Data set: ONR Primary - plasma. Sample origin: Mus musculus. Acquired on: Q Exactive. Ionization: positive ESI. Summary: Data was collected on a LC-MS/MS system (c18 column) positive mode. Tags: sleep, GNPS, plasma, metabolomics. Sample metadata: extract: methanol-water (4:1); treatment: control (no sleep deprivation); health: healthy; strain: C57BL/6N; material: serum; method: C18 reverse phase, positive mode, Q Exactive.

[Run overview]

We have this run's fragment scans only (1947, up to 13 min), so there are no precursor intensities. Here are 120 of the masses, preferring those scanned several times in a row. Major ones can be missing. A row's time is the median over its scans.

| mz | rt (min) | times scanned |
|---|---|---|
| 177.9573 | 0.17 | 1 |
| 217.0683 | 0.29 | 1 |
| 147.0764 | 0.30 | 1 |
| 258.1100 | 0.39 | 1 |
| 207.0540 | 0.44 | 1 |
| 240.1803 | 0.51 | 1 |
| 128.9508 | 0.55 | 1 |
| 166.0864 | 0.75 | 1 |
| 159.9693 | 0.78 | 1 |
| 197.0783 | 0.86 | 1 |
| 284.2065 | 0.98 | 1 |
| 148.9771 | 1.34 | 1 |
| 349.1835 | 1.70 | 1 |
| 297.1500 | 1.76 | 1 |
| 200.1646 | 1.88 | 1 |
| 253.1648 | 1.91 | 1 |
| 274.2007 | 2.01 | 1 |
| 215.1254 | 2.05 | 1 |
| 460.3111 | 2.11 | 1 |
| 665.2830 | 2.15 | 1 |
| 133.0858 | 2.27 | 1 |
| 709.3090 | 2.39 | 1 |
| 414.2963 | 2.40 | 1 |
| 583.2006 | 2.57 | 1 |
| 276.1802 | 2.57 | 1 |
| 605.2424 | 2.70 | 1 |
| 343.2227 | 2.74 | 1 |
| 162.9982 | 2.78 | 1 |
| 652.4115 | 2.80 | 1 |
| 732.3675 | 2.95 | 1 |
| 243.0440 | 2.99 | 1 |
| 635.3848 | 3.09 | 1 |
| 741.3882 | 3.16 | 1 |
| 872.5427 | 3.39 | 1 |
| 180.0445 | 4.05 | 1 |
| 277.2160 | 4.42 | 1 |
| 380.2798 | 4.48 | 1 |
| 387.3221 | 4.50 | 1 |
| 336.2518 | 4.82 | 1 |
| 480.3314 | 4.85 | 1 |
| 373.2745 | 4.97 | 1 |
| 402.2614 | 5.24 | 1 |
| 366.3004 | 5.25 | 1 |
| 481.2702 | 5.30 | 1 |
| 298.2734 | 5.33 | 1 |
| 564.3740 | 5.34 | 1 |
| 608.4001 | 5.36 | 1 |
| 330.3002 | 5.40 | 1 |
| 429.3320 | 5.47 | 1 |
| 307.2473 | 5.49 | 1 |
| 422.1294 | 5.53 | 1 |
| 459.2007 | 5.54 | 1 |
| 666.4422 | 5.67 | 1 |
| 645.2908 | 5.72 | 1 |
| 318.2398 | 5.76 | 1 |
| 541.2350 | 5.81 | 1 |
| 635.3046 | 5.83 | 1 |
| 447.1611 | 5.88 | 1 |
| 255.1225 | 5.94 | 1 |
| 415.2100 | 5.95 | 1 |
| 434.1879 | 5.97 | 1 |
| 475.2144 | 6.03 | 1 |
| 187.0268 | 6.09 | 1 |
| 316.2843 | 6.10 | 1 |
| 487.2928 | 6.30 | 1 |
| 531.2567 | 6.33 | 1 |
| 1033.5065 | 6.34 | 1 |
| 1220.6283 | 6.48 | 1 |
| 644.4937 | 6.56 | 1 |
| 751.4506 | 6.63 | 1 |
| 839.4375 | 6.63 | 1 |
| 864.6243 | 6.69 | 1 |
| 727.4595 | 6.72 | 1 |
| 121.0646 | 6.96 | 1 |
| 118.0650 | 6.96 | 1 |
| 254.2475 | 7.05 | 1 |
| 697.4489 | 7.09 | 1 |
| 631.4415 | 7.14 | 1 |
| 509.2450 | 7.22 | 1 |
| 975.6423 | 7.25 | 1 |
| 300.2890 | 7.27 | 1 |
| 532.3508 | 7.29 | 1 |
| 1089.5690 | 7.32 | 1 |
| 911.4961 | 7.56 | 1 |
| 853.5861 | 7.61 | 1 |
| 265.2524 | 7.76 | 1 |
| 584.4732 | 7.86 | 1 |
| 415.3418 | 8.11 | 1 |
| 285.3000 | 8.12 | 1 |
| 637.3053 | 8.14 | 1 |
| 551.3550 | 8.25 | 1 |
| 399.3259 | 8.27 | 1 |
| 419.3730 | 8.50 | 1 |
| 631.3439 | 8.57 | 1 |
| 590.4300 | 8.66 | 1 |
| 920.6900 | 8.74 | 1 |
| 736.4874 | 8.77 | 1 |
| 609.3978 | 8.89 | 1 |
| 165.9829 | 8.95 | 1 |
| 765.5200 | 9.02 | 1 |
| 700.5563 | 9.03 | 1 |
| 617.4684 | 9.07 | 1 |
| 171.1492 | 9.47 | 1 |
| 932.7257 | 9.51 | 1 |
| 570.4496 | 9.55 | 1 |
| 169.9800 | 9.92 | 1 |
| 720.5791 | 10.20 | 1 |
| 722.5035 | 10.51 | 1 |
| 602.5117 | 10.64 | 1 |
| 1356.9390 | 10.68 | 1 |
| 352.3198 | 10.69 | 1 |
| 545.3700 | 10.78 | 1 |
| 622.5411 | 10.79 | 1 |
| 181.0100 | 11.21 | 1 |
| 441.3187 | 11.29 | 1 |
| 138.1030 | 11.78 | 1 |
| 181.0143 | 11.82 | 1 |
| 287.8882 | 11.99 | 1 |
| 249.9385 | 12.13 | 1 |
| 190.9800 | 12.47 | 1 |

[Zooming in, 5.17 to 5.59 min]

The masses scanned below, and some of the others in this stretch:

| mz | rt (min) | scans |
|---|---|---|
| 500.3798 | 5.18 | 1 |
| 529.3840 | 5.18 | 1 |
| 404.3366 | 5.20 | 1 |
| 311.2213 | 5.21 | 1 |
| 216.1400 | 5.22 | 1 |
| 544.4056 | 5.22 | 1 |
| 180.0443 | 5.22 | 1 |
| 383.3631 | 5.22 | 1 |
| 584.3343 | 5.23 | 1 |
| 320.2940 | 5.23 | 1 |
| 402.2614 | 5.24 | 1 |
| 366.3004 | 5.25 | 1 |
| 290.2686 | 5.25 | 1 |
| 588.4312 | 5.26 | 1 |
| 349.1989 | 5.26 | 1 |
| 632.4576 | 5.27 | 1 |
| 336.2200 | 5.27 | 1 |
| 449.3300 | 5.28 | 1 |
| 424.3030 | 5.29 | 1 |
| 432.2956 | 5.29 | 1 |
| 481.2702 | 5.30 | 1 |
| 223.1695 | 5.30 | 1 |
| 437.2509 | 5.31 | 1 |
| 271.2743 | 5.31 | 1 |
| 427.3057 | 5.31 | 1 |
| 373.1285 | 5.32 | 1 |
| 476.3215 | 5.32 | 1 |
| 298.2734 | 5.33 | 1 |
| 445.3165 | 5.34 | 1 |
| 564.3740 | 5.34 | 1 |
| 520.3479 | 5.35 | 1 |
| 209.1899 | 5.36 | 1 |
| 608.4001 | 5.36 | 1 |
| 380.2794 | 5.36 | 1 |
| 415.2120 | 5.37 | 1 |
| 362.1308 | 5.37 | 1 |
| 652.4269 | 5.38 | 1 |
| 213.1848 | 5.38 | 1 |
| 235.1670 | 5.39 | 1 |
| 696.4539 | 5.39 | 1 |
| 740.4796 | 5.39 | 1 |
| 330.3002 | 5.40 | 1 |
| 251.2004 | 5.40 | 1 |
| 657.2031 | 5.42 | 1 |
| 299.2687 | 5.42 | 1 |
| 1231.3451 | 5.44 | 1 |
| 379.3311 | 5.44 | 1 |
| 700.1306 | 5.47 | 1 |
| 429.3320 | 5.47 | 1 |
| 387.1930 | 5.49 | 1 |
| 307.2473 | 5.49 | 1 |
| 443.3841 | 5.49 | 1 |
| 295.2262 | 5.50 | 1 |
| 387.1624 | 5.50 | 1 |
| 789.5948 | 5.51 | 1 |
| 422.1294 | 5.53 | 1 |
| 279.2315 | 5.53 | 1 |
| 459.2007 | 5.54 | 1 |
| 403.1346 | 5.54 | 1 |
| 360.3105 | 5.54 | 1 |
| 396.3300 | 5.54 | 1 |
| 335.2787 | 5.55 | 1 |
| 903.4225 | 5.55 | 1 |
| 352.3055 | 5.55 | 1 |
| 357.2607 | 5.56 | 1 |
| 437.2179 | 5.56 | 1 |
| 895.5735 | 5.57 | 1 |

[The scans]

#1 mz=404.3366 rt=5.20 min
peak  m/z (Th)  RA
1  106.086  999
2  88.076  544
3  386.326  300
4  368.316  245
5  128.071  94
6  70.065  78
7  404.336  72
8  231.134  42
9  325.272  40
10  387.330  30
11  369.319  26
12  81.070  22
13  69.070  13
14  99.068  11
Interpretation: C22H46NO5+; most likely C22H45NO5 as [M+H]+. No structure assigned. Class: Fatty Acyls.
Candidates for C22H45NO5 [M+H]+, with the chance of each:
  CCCCCCCCC(O)C(O)CCCCCCCC(=O)N(CCO)CCO (in silico), p=15%
  something else, p=85%
Peaks:
  m/z 404.336 precursor
  m/z 386.326 C22H44NO4+ (loss of H2O)
  m/z 368.316 C22H42NO3+ (loss of 2 H2O)
  m/z 128.071 C6H10NO2+
  m/z 106.086 C4H12NO2+
  m/z 88.076 C4H10NO+
  m/z 70.065 C4H8N+

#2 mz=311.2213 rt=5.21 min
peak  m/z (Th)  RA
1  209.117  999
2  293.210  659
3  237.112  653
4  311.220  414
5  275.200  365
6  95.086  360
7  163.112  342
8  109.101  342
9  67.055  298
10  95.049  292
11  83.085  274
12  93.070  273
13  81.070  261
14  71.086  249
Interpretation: The ion is C18H31O4+.
Peaks:
  m/z 311.220 precursor
  m/z 275.200 C18H27O2+ (loss of 2 H2O)
  m/z 209.117 C12H17O3+
  m/z 163.112 C11H15O+
  m/z 109.101 C8H13+
  m/z 95.086 C7H11+
  m/z 95.049 C6H7O+
  m/z 93.070 C7H9+
  m/z 83.085 C6H11+
  m/z 81.070 C6H9+
  m/z 71.086 C5H11+
  m/z 67.055 C5H7+

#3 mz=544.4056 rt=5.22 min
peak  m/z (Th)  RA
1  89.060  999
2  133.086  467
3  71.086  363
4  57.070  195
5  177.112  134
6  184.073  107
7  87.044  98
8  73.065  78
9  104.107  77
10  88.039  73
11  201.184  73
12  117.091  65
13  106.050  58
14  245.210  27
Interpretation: The ion is C26H58NO10+. Class: Organooxygen compounds.
Peaks:
  m/z 201.184 C12H25O2+
  m/z 177.112 C8H17O4+
  m/z 117.091 C6H13O2+
  m/z 89.060 C4H9O2+
  m/z 87.044 C4H7O2+
  m/z 73.065 C4H9O+
  m/z 71.086 C5H11+
  m/z 57.070 C4H9+

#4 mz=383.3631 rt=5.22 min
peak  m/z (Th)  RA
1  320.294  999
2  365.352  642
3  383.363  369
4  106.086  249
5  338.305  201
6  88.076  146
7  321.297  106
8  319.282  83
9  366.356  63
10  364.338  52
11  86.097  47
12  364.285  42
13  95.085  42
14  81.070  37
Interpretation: C23H47N2O2+; most likely C23H46N2O2 as [M+H]+. No structure assigned. Class: Fatty Acyls.
Candidates for C23H46N2O2 [M+H]+, with the chance of each:
  N-[3-(dimethylamino)propyl]-12-hydroxyoctadec-9-enamide, CCCCCCC(O)CC=CCCCCCCCC(=O)NCCCN(C)C, p=40%
  something else, p=60%
Peaks:
  m/z 383.363 precursor
  m/z 365.352 C23H45N2O+ (loss of H2O)
  m/z 338.305 C21H40NO2+ (loss of C2H7N)
  m/z 320.294 C21H38NO+
  m/z 106.086 C4H12NO2+
  m/z 95.085 C7H11+
  m/z 88.076 C4H10NO+
  m/z 86.097 C5H12N+

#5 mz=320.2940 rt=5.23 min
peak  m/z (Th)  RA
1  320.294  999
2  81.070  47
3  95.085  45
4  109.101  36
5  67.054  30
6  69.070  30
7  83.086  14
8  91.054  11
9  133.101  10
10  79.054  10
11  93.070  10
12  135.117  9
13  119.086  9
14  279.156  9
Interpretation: The ion is C21H38NO+.
Peaks:
  m/z 320.294 precursor
  m/z 135.117 C10H15+
  m/z 119.086 C9H11+
  m/z 109.101 C8H13+
  m/z 95.085 C7H11+
  m/z 93.070 C7H9+
  m/z 91.054 C7H7+
  m/z 83.086 C6H11+
  m/z 81.070 C6H9+
  m/z 79.054 C6H7+
  m/z 69.070 C5H9+
  m/z 67.054 C5H7+

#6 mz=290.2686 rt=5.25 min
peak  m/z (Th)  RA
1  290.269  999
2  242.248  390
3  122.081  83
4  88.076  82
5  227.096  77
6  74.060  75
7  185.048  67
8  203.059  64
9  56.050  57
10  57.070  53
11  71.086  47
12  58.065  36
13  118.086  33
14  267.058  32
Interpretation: The ion is C16H36NO3+.
Candidates for C16H32O3 [M+NH4]+, with the chance of each:
  hydroxyhexadecanoate, CCCCCCCCCCCCCCC(O)C(=O)O, p=7%
  16-hydroxypalmitic acid, O=C(O)CCCCCCCCCCCCCCCO, p=4%
  something else, p=89%
Peaks:
  m/z 290.269 precursor
  m/z 242.248 C15H32NO+ (loss of CH4O2)
  m/z 122.081 C4H12NO3+
  m/z 118.086 C5H12NO2+
  m/z 88.076 C4H10NO+
  m/z 74.060 C3H8NO+
  m/z 71.086 C5H11+
  m/z 58.065 C3H8N+
  m/z 57.070 C4H9+
  m/z 56.050 C3H6N+

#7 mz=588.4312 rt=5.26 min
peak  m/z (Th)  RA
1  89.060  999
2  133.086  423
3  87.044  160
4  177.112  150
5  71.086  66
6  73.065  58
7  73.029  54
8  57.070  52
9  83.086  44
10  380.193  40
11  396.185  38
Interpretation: C28H62NO11+; most likely C28H58O11 as [M+NH4]+. No structure assigned. Class: Organooxygen compounds.
Candidates for C28H58O11 [M+NH4]+, with the chance of each:
  CCCCCCCCOCCOCCOCCOCCOCCOCCOCCOCCOCCOCCO, p=50%
  CCCCC(CC)COCCOCCOCCOCCOCCOCCOCCOCCOCCOCCO, p=6%
  something else, p=44%
Peaks:
  m/z 177.112 C8H17O4+
  m/z 89.060 C4H9O2+
  m/z 87.044 C4H7O2+
  m/z 83.086 C6H11+
  m/z 73.065 C4H9O+
  m/z 73.029 C3H5O2+
  m/z 71.086 C5H11+
  m/z 57.070 C4H9+

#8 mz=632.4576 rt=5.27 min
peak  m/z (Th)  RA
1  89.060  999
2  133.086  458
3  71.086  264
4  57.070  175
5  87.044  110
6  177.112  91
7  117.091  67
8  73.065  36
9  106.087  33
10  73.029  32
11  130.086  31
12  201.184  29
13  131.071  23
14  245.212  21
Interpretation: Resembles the [M+NH4]+ spectrum of Polidocanol (CCCCCCCCCCCCOCCOCCOCCOCCOCCOCCOCCOCCOCCO, m/z 600.4681); the precursor differs by +O2. Likely C30H62O12, observed as [M+NH4]+. Reads as two more oxygens. The link is tentative.
Peaks:
  m/z 201.184 C12H25O2+
  m/z 177.112 C8H17O4+
  m/z 131.071 C6H11O3+
  m/z 117.091 C6H13O2+
  m/z 89.060 C4H9O2+
  m/z 87.044 C4H7O2+
  m/z 73.065 C4H9O+
  m/z 73.029 C3H5O2+
  m/z 71.086 C5H11+
  m/z 57.070 C4H9+

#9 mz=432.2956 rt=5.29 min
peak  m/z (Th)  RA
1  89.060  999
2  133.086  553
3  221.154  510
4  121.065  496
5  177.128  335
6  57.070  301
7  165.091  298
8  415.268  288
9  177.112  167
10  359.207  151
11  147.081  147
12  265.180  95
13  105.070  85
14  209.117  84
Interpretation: C22H42NO7+; most likely C22H38O7 as [M+NH4]+. No structure assigned.
Candidates for C22H38O7 [M+NH4]+, with the chance of each:
  CC(C)(C)c1ccc(OCCOCCOCCOCCOCCOCCO)cc1 (in silico), p=13%
  something else, p=87%
Peaks:
  m/z 415.268 C22H39O7+ (loss of NH3)
  m/z 359.207 C18H31O7+ (loss of C4H11N)
  m/z 221.154 C14H21O2+
  m/z 209.117 C12H17O3+
  m/z 177.128 C12H17O+
  m/z 177.112 C8H17O4+
  m/z 165.091 C10H13O2+
  m/z 147.081 C10H11O+
  m/z 121.065 C8H9O+
  m/z 105.070 C8H9+
  m/z 89.060 C4H9O2+
  m/z 57.070 C4H9+

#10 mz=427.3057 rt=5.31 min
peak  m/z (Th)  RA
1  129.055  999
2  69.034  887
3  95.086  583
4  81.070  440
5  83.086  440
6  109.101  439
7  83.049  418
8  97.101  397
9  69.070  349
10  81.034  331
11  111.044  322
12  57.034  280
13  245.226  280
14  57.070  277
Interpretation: The ion is C24H43O6+. Class: Fatty Acyls.
Candidates, with the chance of each:
  CCCCCC=CCC=CCCCCCCCC(=O)OC(CO)C1OCC(O)C1O as [M+H]+, p=9%
  CCCCCCC(O)CC=CCCCCCCCC(=O)OC(CO)C1OCC(O)C1O as [M+H-H2O]+, p=4%
  something else, p=87%
Peaks:
  m/z 245.226 C18H29+
  m/z 129.055 C6H9O3+
  m/z 111.044 C6H7O2+
  m/z 109.101 C8H13+
  m/z 97.101 C7H13+
  m/z 95.086 C7H11+
  m/z 83.086 C6H11+
  m/z 83.049 C5H7O+
  m/z 81.070 C6H9+
  m/z 81.034 C5H5O+
  m/z 69.070 C5H9+
  m/z 69.034 C4H5O+
  m/z 57.070 C4H9+
  m/z 57.034 C3H5O+

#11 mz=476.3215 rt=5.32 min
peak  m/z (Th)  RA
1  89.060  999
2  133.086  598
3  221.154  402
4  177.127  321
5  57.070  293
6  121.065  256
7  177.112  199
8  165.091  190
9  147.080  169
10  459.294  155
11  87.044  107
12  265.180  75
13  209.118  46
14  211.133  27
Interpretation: C24H46NO8+; most likely C24H42O8 as [M+NH4]+. No structure assigned.
Candidates for C24H42O8 [M+NH4]+, with the chance of each:
  CC(C)(C)c1ccc(OCCOCCOCCOCCOCCOCCOCCO)cc1 (in silico), p=12%
  CCC(C)c1ccc(OCCOCCOCCOCCOCCOCCOCCO)cc1 (in silico), p=3%
  something else, p=85%
Peaks:
  m/z 459.294 C24H43O8+ (loss of NH3)
  m/z 221.154 C14H21O2+
  m/z 209.118 C12H17O3+
  m/z 177.127 C12H17O+
  m/z 177.112 C8H17O4+
  m/z 165.091 C10H13O2+
  m/z 147.080 C10H11O+
  m/z 121.065 C8H9O+
  m/z 89.060 C4H9O2+
  m/z 87.044 C4H7O2+
  m/z 57.070 C4H9+

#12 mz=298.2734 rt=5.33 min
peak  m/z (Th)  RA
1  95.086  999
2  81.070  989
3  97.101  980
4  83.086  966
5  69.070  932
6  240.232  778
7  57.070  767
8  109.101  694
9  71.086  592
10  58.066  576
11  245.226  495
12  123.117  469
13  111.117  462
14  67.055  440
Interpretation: The ion is C18H36NO2+.
Peaks:
  m/z 245.226 C18H29+ (loss of 2 H2O + NH3)
  m/z 240.232 C15H30NO+ (loss of C3H6O)
  m/z 123.117 C9H15+
  m/z 111.117 C8H15+
  m/z 109.101 C8H13+
  m/z 97.101 C7H13+
  m/z 95.086 C7H11+
  m/z 83.086 C6H11+
  m/z 81.070 C6H9+
  m/z 71.086 C5H11+
  m/z 69.070 C5H9+
  m/z 67.055 C5H7+
  m/z 58.066 C3H8N+
  m/z 57.070 C4H9+

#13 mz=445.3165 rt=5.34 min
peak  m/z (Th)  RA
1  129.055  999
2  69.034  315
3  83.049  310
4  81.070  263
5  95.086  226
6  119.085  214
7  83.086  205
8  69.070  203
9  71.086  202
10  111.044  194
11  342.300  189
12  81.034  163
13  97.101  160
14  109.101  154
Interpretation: The ion is C24H45O7+.
Peaks:
  m/z 129.055 C6H9O3+
  m/z 119.085 C9H11+
  m/z 111.044 C6H7O2+
  m/z 109.101 C8H13+
  m/z 97.101 C7H13+
  m/z 95.086 C7H11+
  m/z 83.086 C6H11+
  m/z 83.049 C5H7O+
  m/z 81.070 C6H9+
  m/z 81.034 C5H5O+
  m/z 71.086 C5H11+
  m/z 69.070 C5H9+
  m/z 69.034 C4H5O+

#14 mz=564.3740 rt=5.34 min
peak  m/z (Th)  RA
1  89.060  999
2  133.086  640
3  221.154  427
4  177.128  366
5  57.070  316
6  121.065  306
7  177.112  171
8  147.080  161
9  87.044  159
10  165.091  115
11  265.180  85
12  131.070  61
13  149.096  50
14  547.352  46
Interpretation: C28H54NO10+; most likely C28H50O10 as [M+NH4]+. No structure assigned.
Candidates for C28H50O10 [M+NH4]+, with the chance of each:
  CC(C)(C)c1ccc(OCCOCCOCCOCCOCCOCCOCCOCCOCCO)cc1 (in silico), p=14%
  something else, p=86%
Peaks:
  m/z 265.180 C16H25O3+
  m/z 221.154 C14H21O2+
  m/z 177.128 C12H17O+
  m/z 177.112 C8H17O4+
  m/z 165.091 C10H13O2+
  m/z 149.096 C10H13O+
  m/z 147.080 C10H11O+
  m/z 131.070 C6H11O3+
  m/z 121.065 C8H9O+
  m/z 89.060 C4H9O2+
  m/z 87.044 C4H7O2+
  m/z 57.070 C4H9+

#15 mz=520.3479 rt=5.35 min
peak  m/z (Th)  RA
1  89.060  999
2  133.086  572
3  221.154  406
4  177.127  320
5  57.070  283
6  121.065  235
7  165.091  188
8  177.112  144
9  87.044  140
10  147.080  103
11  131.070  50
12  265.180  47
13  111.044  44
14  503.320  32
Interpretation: C26H50NO9+; most likely C26H46O9 as [M+NH4]+. No structure assigned.
Peaks:
  m/z 265.180 C16H25O3+
  m/z 221.154 C14H21O2+
  m/z 177.127 C12H17O+
  m/z 177.112 C8H17O4+
  m/z 165.091 C10H13O2+
  m/z 147.080 C10H11O+
  m/z 131.070 C6H11O3+
  m/z 121.065 C8H9O+
  m/z 111.044 C6H7O2+
  m/z 89.060 C4H9O2+
  m/z 87.044 C4H7O2+
  m/z 57.070 C4H9+

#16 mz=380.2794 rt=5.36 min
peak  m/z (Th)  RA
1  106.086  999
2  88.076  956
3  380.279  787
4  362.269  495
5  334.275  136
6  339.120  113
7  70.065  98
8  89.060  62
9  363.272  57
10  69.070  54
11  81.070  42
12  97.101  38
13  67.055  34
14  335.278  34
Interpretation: C22H38NO4+; most likely C22H37NO4 as [M+H]+. No structure assigned.
Peaks:
  m/z 380.279 precursor
  m/z 362.269 C22H36NO3+ (loss of H2O)
  m/z 334.275 C21H36NO2+ (loss of CH2O2)
  m/z 106.086 C4H12NO2+
  m/z 88.076 C4H10NO+
  m/z 81.070 C6H9+
  m/z 70.065 C4H8N+
  m/z 69.070 C5H9+

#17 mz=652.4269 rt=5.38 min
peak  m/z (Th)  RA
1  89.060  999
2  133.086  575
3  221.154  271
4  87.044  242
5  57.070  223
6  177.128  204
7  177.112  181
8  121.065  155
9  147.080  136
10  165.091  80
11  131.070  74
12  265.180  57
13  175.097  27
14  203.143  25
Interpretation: C32H62NO12+; most likely C32H58O12 as [M+NH4]+. No structure assigned. Class: Benzene and substituted derivatives.
Candidates for C32H58O12 [M+NH4]+, with the chance of each:
  CC(C)(C)c1ccc(OCCOCCOCCOCCOCCOCCOCCOCCOCCOCCOCCO)cc1 (in silico), p=22%
  something else, p=78%
Peaks:
  m/z 265.180 C16H25O3+
  m/z 221.154 C14H21O2+
  m/z 177.128 C12H17O+
  m/z 177.112 C8H17O4+
  m/z 165.091 C10H13O2+
  m/z 147.080 C10H11O+
  m/z 131.070 C6H11O3+
  m/z 121.065 C8H9O+
  m/z 89.060 C4H9O2+
  m/z 87.044 C4H7O2+
  m/z 57.070 C4H9+

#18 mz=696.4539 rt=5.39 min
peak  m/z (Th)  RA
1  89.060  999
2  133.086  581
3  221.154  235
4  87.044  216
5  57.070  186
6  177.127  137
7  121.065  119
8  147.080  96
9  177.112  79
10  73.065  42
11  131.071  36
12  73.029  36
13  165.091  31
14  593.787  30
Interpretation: C34H66NO13+; most likely C34H62O13 as [M+NH4]+. No structure assigned. Class: Benzene and substituted derivatives.
Candidates for C34H62O13 [M+NH4]+, with the chance of each:
  CC(C)(C)c1ccc(OCCOCCOCCOCCOCCOCCOCCOCCOCCOCCOCCOCCO)cc1 (in silico), p=19%
  Cc1ccc(C(C)C)c(OCCOCCOCCOCCOCCOCCOCCOCCOCCOCCOCCOCCO)c1, p=4%
  something else, p=77%
Peaks:
  m/z 221.154 C14H21O2+
  m/z 177.127 C12H17O+
  m/z 177.112 C8H17O4+
  m/z 147.080 C10H11O+
  m/z 121.065 C8H9O+
  m/z 89.060 C4H9O2+
  m/z 87.044 C4H7O2+
  m/z 73.065 C4H9O+
  m/z 57.070 C4H9+

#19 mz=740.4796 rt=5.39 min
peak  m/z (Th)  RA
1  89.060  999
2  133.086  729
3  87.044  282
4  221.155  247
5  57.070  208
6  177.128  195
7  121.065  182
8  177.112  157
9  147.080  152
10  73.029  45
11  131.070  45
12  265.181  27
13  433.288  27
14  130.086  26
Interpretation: C36H70NO14+; most likely C36H66O14 as [M+NH4]+. No structure assigned.
Candidates for C36H66O14 [M+NH4]+, with the chance of each:
  CC(C)(C)c1ccc(OCCOCCOCCOCCOCCOCCOCCOCCOCCOCCOCCOCCOCCO)cc1 (in silico), p=16%
  CCCCc1ccc(OCCOCCOCCOCCOCCOCCOCCOCCOCCOCCOCCOCCOCCO)cc1, p=7%
  something else, p=77%
Peaks:
  m/z 177.128 C12H17O+
  m/z 177.112 C8H17O4+
  m/z 147.080 C10H11O+
  m/z 131.070 C6H11O3+
  m/z 121.065 C8H9O+
  m/z 89.060 C4H9O2+
  m/z 87.044 C4H7O2+
  m/z 73.029 C3H5O2+
  m/z 57.070 C4H9+

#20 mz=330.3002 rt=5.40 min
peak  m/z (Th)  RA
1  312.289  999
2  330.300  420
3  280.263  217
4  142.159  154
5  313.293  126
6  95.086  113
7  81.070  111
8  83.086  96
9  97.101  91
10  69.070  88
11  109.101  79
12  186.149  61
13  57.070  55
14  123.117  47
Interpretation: C19H40NO3+; most likely C19H39NO3 as [M+H]+. No structure assigned.
Candidates for C19H39NO3 [M+H]+, with the chance of each:
  CCCCCCCCC(N)C(O)CCCCCCCC(=O)OC (in silico), p=6%
  methyl 9-amino-10-hydroxyoctadecanoate, CCCCCCCCC(O)C(N)CCCCCCCC(=O)OC, p=6%
  something else, p=88%
Peaks:
  m/z 330.300 precursor
  m/z 312.289 C19H38NO2+ (loss of H2O)
  m/z 280.263 C18H34NO+
  m/z 186.149 C10H20NO2+
  m/z 142.159 C9H20N+
  m/z 123.117 C9H15+
  m/z 109.101 C8H13+
  m/z 97.101 C7H13+
  m/z 95.086 C7H11+
  m/z 83.086 C6H11+
  m/z 81.070 C6H9+
  m/z 69.070 C5H9+
  m/z 57.070 C4H9+

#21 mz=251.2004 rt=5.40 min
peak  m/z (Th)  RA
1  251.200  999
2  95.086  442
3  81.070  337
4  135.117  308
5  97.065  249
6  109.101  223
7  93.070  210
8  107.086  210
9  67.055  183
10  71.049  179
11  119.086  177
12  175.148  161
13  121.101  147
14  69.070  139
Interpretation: The ion is C16H27O2+.
Peaks:
  m/z 251.200 precursor
  m/z 175.148 C13H19+ (loss of C3H8O2)
  m/z 135.117 C10H15+
  m/z 121.101 C9H13+
  m/z 119.086 C9H11+
  m/z 109.101 C8H13+
  m/z 107.086 C8H11+
  m/z 97.065 C6H9O+
  m/z 95.086 C7H11+
  m/z 93.070 C7H9+
  m/z 81.070 C6H9+
  m/z 71.049 C4H7O+
  m/z 69.070 C5H9+
  m/z 67.055 C5H7+

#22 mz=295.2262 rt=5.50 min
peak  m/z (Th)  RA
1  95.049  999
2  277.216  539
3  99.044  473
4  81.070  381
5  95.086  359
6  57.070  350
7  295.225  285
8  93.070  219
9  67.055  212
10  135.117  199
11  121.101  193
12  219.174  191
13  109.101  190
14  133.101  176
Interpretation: The ion is C18H31O3+.
Peaks:
  m/z 295.225 precursor
  m/z 277.216 C18H29O2+ (loss of H2O)
  m/z 219.174 C15H23O+ (loss of C3H8O2)
  m/z 135.117 C10H15+
  m/z 121.101 C9H13+
  m/z 109.101 C8H13+
  m/z 99.044 C5H7O2+
  m/z 95.086 C7H11+
  m/z 95.049 C6H7O+
  m/z 93.070 C7H9+
  m/z 81.070 C6H9+
  m/z 67.055 C5H7+
  m/z 57.070 C4H9+

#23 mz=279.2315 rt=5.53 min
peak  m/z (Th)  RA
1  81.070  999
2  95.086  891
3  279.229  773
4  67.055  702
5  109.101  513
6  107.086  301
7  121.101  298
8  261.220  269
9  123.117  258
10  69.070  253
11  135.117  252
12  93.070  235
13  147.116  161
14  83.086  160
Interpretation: FA 18:2;O, C18H32O3, [M+H-H2O]+ (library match). Only the carbons, unsaturation and extra oxygens of the chain are known. Compound class: fatty acid.
Peaks:
  m/z 279.229 precursor
  m/z 261.220 C18H29O+ (loss of H2O)
  m/z 147.116 C11H15+
  m/z 135.117 C10H15+
  m/z 123.117 C9H15+
  m/z 121.101 C9H13+
  m/z 109.101 C8H13+
  m/z 107.086 C8H11+
  m/z 95.086 C7H11+
  m/z 93.070 C7H9+
  m/z 83.086 C6H11+
  m/z 81.070 C6H9+
  m/z 69.070 C5H9+
  m/z 67.055 C5H7+

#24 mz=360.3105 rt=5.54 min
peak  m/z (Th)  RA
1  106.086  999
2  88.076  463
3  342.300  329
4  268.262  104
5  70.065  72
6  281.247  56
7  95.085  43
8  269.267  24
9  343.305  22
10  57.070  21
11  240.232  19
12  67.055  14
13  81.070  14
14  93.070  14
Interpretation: Tentatively 16-hydroxy-N,N-bis(2-hydroxyethyl)hexadecanamide, O=C(CCCCCCCCCCCCCCCO)N(CCO)CCO or a related isomer (C20H41NO4, [M+H]+). Class: Fatty Acyls.
Peaks:
  m/z 342.300 C20H40NO3+ (loss of H2O)
  m/z 281.247 C18H33O2+
  m/z 268.262 C17H34NO+ (loss of C3H8O3)
  m/z 106.086 C4H12NO2+
  m/z 95.085 C7H11+
  m/z 88.076 C4H10NO+
  m/z 70.065 C4H8N+

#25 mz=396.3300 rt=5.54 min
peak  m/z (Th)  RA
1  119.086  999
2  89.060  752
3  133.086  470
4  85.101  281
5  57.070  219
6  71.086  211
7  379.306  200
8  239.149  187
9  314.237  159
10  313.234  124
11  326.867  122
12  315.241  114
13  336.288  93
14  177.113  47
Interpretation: Low-mass fragments fit 119.086 C9H11+, 89.060 C4H9O2+, 85.101 C6H13+, 71.086 C5H11+, 57.070 C4H9+.

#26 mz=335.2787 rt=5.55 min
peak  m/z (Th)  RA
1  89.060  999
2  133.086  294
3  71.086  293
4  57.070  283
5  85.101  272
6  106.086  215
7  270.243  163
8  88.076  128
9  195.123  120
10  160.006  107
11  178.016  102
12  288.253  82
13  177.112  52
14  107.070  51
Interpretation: Tentatively 2-[2-[2-(2-decoxyethoxy)ethoxy]ethoxy]ethanol, CCCCCCCCCCOCCOCCOCCOCCO or a related isomer (C18H38O5, [M+H]+). Class: Organooxygen compounds.
Peaks:
  m/z 195.123 C8H19O5+
  m/z 107.070 C4H11O3+
  m/z 85.101 C6H13+
  m/z 71.086 C5H11+
  m/z 57.070 C4H9+

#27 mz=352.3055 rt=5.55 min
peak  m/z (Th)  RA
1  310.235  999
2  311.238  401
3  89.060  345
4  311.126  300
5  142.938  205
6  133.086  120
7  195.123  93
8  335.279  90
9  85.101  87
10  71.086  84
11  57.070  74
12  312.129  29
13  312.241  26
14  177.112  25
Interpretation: Comes out with scan 26, and the two masses fit one molecule, C18H38O5, as [M+H]+ there and [M+NH4]+ here. The ion is then C18H42NO5+.

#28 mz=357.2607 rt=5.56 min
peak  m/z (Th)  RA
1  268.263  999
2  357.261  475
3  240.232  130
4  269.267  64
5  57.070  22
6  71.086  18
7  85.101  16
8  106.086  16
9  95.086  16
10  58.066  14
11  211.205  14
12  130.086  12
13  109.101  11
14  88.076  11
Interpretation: Comes out with scan 26, and together they fit one molecule, C18H38O5, as [M+H]+ there and [M+Na]+ here. So this ion is probably C18H38NaO5+.

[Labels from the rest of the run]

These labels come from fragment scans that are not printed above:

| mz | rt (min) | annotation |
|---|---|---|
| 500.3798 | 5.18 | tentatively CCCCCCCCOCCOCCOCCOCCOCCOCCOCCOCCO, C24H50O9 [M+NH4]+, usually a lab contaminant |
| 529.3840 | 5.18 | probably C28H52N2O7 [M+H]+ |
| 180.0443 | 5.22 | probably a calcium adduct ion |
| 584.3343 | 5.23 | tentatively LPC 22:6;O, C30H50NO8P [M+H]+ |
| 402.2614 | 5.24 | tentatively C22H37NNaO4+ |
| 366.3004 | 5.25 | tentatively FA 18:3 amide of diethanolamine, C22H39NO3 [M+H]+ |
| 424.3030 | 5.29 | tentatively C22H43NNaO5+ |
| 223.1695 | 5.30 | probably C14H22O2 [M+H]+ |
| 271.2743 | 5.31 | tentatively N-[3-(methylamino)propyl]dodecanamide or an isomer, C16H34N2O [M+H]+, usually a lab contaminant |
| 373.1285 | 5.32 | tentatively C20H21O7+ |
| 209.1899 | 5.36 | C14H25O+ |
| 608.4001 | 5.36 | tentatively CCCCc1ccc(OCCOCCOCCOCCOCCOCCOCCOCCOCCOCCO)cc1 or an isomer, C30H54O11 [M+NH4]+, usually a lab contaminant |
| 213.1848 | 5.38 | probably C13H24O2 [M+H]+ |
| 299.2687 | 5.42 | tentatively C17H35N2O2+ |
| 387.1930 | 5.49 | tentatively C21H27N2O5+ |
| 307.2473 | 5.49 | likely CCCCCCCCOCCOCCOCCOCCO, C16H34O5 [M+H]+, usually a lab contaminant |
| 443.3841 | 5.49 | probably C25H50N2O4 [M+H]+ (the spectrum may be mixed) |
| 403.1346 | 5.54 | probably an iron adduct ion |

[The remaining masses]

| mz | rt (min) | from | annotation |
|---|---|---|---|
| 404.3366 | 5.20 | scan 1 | probably C22H45NO5 [M+H]+ |
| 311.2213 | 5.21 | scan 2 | C18H31O4+ |
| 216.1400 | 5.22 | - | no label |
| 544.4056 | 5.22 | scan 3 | C26H58NO10+ |
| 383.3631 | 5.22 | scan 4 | probably C23H46N2O2 [M+H]+ |
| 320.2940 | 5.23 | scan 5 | C21H38NO+ |
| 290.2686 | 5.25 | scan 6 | C16H36NO3+ |
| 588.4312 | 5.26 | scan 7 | probably C28H58O11 [M+NH4]+ |
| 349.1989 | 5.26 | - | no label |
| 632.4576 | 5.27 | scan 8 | probably C30H62O12 [M+NH4]+ |
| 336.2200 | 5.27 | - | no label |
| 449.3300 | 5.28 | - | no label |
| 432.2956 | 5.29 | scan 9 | probably C22H38O7 [M+NH4]+, in a PEG-type series, so probably a contaminant |
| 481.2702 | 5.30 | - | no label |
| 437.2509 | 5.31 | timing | probably [M+Na]+ of the molecule that gives 432.2956 (C22H38O7), in a PEG-type series, so probably a contaminant |
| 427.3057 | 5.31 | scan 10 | C24H43O6+ |
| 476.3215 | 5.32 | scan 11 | probably C24H42O8 [M+NH4]+, in a PEG-type series, so probably a contaminant |
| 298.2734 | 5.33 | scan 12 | C18H36NO2+ |
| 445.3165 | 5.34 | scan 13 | C24H45O7+ |
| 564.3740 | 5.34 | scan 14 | probably C28H50O10 [M+NH4]+, in a PEG-type series, so probably a contaminant |
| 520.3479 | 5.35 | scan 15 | probably C26H46O9 [M+NH4]+, in a PEG-type series, so probably a contaminant |
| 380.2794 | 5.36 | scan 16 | probably C22H37NO4 [M+H]+ |
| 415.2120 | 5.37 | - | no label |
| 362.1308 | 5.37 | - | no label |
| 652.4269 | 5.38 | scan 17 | probably C32H58O12 [M+NH4]+, in a PEG-type series, so probably a contaminant |
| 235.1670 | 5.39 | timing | probably [M+Na]+ of the molecule that gives 213.1848 (C13H24O2) |
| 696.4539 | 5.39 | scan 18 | probably C34H62O13 [M+NH4]+, in a PEG-type series, so probably a contaminant |
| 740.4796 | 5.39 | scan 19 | probably C36H66O14 [M+NH4]+ |
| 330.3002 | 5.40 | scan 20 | probably C19H39NO3 [M+H]+ |
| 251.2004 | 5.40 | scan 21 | C16H27O2+ |
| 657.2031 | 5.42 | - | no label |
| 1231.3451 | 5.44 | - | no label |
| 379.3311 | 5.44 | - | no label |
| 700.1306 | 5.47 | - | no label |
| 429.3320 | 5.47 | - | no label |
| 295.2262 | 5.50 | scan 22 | C18H31O3+ |
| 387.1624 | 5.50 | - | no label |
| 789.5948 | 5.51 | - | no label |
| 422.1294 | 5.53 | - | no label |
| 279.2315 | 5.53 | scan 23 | putatively FA 18:2;O, C18H32O3 [M+H-H2O]+ |
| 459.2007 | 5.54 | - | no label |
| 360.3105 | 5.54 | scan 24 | tentatively 16-hydroxy-N,N-bis(2-hydroxyethyl)hexadecanamide or an isomer, C20H41NO4 [M+H]+ |
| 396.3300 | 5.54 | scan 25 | no label |
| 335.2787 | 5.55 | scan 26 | tentatively 2-[2-[2-(2-decoxyethoxy)ethoxy]ethoxy]ethanol or an isomer, C18H38O5 [M+H]+, usually a lab contaminant |
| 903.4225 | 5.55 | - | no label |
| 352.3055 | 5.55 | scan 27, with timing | probably [M+NH4]+ of the molecule that gives 335.2787 (C18H38O5), usually a lab contaminant |
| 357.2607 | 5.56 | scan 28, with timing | probably [M+Na]+ of the molecule that gives 335.2787 (C18H38O5), usually a lab contaminant |
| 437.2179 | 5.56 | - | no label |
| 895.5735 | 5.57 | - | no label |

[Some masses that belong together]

- At 5.29 min, 2 masses probably come from one molecule, C22H38O7, in a PEG-type series, so probably a contaminant: 432.2956 [M+NH4]+ and 437.2509 [M+Na]+.
- At 5.38 min, 2 masses probably come from one molecule, C13H24O2: 213.1848 [M+H]+ and 235.1670 [M+Na]+.
- At 5.55 min, 3 masses probably come from one molecule, tentatively 2-[2-[2-(2-decoxyethoxy)ethoxy]ethoxy]ethanol or an isomer (C18H38O5), usually a lab contaminant: 335.2787 [M+H]+, 357.2607 [M+Na]+ and 352.3055 [M+NH4]+.